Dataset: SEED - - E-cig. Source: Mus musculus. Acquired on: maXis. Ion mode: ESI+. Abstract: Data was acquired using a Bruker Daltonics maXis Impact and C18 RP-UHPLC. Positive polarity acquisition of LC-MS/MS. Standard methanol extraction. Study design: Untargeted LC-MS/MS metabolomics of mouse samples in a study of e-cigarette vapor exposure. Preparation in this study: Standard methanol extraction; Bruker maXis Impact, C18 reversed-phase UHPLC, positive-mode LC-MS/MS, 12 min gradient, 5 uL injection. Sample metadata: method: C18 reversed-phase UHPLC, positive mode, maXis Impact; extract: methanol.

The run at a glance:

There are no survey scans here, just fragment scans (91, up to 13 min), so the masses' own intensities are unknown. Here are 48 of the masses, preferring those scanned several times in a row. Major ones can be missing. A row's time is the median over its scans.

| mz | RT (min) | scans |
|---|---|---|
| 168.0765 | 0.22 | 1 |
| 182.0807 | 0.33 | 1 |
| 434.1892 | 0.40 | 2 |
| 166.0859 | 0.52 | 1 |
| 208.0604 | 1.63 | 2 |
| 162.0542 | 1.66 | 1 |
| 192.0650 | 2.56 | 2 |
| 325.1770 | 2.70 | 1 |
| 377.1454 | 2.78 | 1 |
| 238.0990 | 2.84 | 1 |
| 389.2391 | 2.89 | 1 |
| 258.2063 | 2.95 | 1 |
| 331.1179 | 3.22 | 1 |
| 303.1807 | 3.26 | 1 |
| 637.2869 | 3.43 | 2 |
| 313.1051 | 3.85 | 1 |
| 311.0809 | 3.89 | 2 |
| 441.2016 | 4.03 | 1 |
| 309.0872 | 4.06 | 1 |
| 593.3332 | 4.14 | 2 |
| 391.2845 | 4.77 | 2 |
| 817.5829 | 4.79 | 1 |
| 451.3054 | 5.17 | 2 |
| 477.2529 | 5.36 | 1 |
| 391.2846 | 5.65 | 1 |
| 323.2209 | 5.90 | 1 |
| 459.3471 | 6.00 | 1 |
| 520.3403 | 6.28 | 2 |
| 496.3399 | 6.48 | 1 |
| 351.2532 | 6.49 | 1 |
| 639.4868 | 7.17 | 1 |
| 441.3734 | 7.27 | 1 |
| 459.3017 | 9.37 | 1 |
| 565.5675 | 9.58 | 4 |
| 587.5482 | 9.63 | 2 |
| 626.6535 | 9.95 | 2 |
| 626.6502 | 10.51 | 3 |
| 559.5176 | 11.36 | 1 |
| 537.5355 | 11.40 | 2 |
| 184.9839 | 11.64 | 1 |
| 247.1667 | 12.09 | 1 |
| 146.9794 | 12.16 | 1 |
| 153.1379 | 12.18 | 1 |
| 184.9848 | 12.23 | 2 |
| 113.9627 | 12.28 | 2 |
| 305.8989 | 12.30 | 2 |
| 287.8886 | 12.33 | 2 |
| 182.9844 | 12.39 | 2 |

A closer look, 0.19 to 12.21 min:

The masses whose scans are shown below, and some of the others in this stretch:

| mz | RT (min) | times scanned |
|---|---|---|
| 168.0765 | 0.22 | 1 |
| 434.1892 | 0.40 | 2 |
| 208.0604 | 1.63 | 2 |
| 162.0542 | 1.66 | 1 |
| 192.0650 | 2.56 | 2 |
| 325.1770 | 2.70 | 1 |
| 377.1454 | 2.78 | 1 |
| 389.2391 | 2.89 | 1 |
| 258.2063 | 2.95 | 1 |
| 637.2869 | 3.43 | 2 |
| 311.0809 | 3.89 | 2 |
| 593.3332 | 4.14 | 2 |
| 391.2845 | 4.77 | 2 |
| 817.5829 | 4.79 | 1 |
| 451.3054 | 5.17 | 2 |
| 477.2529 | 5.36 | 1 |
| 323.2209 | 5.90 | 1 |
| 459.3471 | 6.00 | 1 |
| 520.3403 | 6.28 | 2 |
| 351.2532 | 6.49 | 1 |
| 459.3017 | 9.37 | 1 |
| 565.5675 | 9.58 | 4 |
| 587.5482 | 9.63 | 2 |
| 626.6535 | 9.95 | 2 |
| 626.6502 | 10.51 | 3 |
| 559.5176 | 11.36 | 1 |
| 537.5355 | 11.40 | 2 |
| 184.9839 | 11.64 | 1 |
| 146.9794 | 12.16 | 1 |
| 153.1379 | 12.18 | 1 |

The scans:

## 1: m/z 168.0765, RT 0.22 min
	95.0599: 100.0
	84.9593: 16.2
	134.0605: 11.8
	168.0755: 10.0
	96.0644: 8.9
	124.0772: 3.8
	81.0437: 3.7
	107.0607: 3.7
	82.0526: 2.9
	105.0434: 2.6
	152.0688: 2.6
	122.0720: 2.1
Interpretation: [M+H]+ of C7H9N3O2: Spinacine, O=C(O)C1Cc2[nH]cnc2CN1. Confidence 0.91.
Ranked candidates for C7H9N3O2 [M+H]+:
91% Spinacine, O=C(O)C1Cc2[nH]cnc2CN1
9% something else
Assigned peaks:
95.0599 C5H7N2+ loss of C2H3NO2
168.0755 C7H10N3O2+ precursor

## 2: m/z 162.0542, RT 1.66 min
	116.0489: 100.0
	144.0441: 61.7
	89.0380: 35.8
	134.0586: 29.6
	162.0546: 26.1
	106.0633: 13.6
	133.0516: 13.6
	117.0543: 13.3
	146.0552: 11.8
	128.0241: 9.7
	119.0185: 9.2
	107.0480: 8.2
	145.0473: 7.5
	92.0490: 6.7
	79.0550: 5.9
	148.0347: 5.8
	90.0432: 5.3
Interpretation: The ion is C9H8NO2+. Confidence 1.00. Class: Quinolines and derivatives. Possibly formed in the source.
Assigned peaks:
89.0380 C7H5+ loss of C2H3NO2
92.0490 C6H6N+ loss of C3H2O2
107.0480 C7H7O+ loss of C2HNO
116.0489 C8H6N+ loss of CH2O2
133.0516 C8H7NO+•
134.0586 C8H8NO+ loss of CO
144.0441 C9H6NO+ loss of H2O
162.0546 C9H8NO2+ precursor

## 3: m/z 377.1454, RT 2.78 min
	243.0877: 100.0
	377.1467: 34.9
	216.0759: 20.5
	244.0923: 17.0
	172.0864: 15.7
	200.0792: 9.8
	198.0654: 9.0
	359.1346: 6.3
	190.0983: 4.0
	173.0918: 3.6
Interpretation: Formula C17H20N4O6, ion [M+H]+. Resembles Riboflavin (Cc1cc2nc3c(=O)[nH]c(=O)nc-3n(CC(O)C(O)C(O)CO)c2cc1C) but not peak for peak; possibly an isomer. Belongs to Organoheterocyclic compounds > Pteridines and derivatives.
Assigned peaks:
172.0864 C10H10N3+
198.0654 C11H8N3O+
243.0877 C12H11N4O2+
359.1346 C17H19N4O5+ loss of H2O
377.1467 C17H21N4O6+ precursor

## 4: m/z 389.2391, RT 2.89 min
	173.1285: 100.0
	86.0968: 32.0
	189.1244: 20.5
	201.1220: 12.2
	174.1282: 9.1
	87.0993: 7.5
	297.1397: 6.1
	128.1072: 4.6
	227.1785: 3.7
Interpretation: C17H33N4O6+; most likely C17H32N4O6 as [M+H]+. No structure assigned. Confidence 0.97. Class: Polypeptides.
Ranked candidates for C17H32N4O6 [M+H]+:
12% CC(C)CC(NC(=O)C(N)CO)C(=O)NC(CC(C)C)C(=O)NCC(=O)O (in silico)
3% CCC(C)C(NC(=O)C(N)CO)C(=O)NC(CC(C)C)C(=O)NCC(=O)O (in silico)
85% something else
Assigned peaks:
86.0968 C5H12N+
128.1072 C7H14NO+
173.1285 C8H17N2O2+
189.1244 C11H15N3+•
201.1220 C9H17N2O3+

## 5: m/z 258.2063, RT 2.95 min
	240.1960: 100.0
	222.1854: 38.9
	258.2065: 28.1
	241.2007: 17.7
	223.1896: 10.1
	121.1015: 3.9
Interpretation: C14H28NO3+; most likely C14H27NO3 as [M+H]+. No structure assigned. Confidence 0.93.
Ranked candidates for C14H27NO3 [M+H]+:
21% CC1NC(CCCCCCCC(=O)O)CCC1O
79% something else
Assigned peaks:
222.1854 C14H24NO+ loss of 2 H2O
240.1960 C14H26NO2+ loss of H2O
258.2065 C14H28NO3+ precursor

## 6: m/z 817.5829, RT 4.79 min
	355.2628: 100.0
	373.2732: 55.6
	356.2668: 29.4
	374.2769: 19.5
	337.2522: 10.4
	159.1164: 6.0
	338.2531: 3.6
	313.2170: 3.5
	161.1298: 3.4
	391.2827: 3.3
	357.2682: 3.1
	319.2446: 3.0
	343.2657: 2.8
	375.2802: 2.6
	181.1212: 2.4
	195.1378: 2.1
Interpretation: The ion is C48H81O10+. Confidence 1.00. Class: Steroids and steroid derivatives.
Assigned peaks:
159.1164 C12H15+
337.2522 C24H33O+
355.2628 C24H35O2+
373.2732 C24H37O3+

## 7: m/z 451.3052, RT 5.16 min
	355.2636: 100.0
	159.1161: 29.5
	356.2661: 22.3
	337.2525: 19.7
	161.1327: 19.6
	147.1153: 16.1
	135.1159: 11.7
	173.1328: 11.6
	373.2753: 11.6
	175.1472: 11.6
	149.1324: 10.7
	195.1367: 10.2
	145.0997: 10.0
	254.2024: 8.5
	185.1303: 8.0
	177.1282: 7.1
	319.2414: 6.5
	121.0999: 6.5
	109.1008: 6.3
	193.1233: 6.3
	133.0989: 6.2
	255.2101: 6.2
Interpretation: C26H43O6+; most likely C26H42O6 as [M+H]+. No structure assigned. Confidence 0.94. Class: Steroids and steroid derivatives.
Assigned peaks:
109.1008 C8H13+
121.0999 C9H13+
135.1159 C10H15+
145.0997 C11H13+
147.1153 C11H15+
149.1324 C11H17+
159.1161 C12H15+
161.1327 C12H17+
175.1472 C13H19+
195.1367 C12H19O2+
255.2101 C19H27+
319.2414 C24H31+
337.2525 C24H33O+
355.2636 C24H35O2+

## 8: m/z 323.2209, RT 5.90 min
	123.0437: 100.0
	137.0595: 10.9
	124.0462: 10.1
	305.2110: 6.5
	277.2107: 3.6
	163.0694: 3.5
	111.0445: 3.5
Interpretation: Ion formula probably C19H31O4+. Confidence 0.73.
Assigned peaks:
123.0437 C7H7O2+
137.0595 C8H9O2+
305.2110 C19H29O3+ loss of H2O

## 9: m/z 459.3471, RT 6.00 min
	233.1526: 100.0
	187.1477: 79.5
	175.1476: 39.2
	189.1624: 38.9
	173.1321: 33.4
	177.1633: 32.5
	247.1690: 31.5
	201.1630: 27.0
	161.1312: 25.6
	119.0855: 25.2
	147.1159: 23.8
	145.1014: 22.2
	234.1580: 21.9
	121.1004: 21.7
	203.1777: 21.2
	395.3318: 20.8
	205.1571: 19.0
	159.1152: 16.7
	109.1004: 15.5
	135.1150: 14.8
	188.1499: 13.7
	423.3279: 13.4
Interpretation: C29H47O4+; most likely C29H46O4 as [M+H]+. No structure assigned. Confidence 0.97. Class: Prenol lipids.
Assigned peaks:
109.1004 C8H13+
119.0855 C9H11+
121.1004 C9H13+
145.1014 C11H13+
147.1159 C11H15+
161.1312 C12H17+
173.1321 C13H17+
175.1476 C13H19+
177.1633 C13H21+
187.1477 C14H19+
189.1624 C14H21+
201.1630 C15H21+
203.1777 C15H23+
205.1571 C14H21O+
233.1526 C15H21O2+
247.1690 C16H23O2+

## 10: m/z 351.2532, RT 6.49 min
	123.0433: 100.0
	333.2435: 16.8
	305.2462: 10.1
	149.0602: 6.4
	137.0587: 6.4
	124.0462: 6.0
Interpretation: Formula C21H34O4 ([M+H]+), rings plus double bonds: 5. No structure assigned.
Assigned peaks:
123.0433 C7H7O2+
137.0587 C8H9O2+
305.2462 C20H33O2+ loss of CH2O2

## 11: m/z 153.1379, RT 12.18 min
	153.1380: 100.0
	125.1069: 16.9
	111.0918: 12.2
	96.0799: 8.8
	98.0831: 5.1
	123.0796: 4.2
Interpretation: The ion is C9H17N2+. Confidence 1.00. Class: Azepanes.
Assigned peaks:
96.0799 C6H10N+ loss of C3H7N
111.0918 C6H11N2+ loss of C3H6
125.1069 C7H13N2+ loss of C2H4
153.1380 C9H17N2+ precursor

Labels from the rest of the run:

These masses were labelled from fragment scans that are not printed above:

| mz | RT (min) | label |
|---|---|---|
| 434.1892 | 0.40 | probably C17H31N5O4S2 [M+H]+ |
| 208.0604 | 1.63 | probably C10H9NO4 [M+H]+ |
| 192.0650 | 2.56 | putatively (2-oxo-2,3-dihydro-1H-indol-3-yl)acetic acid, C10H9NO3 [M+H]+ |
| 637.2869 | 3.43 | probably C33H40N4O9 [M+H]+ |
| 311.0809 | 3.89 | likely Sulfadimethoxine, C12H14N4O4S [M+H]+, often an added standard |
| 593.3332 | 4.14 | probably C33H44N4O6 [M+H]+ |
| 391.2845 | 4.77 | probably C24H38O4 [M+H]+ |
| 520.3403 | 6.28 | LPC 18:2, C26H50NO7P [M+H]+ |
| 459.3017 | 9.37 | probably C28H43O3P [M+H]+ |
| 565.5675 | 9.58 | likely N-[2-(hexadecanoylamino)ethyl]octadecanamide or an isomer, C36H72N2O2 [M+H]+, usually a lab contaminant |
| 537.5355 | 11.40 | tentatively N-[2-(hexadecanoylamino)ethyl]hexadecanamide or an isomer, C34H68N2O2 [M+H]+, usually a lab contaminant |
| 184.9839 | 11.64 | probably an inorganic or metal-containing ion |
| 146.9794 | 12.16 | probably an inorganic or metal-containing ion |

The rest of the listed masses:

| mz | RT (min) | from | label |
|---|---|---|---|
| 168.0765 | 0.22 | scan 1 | Spinacine, C7H9N3O2 [M+H]+ |
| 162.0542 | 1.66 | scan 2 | C9H8NO2+ |
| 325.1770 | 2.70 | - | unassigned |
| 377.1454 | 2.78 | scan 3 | tentatively Riboflavin or an isomer, C17H20N4O6 [M+H]+ |
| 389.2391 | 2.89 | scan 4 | probably C17H32N4O6 [M+H]+ |
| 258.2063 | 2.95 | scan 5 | probably C14H27NO3 [M+H]+ |
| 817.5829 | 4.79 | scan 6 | C48H81O10+ |
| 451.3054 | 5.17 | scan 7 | probably C26H42O6 [M+H]+ |
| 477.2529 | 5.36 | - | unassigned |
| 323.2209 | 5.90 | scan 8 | tentatively C19H31O4+ |
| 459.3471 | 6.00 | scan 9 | probably C29H46O4 [M+H]+ |
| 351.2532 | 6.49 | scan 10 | probably C21H34O4 [M+H]+ |
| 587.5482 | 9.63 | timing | probably [M+Na]+ of the molecule that gives 565.5675 (likely N-[2-(hexadecanoylamino)ethyl]octadecanamide or an isomer), usually a lab contaminant |
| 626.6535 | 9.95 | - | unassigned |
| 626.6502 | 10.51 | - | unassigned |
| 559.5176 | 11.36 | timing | probably [M+Na]+ of the molecule that gives 537.5355 (tentatively N-[2-(hexadecanoylamino)ethyl]hexadecanamide or an isomer), usually a lab contaminant |
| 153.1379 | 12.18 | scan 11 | C9H17N2+ |

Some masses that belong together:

- At 9.58 min, 2 masses probably come from one molecule, likely N-[2-(hexadecanoylamino)ethyl]octadecanamide or an isomer (C36H72N2O2), usually a lab contaminant: 565.5675 [M+H]+ and 587.5482 [M+Na]+.
- At 11.40 min, 2 masses probably come from one molecule, tentatively N-[2-(hexadecanoylamino)ethyl]hexadecanamide or an isomer (C34H68N2O2), usually a lab contaminant: 537.5355 [M+H]+ and 559.5176 [M+Na]+.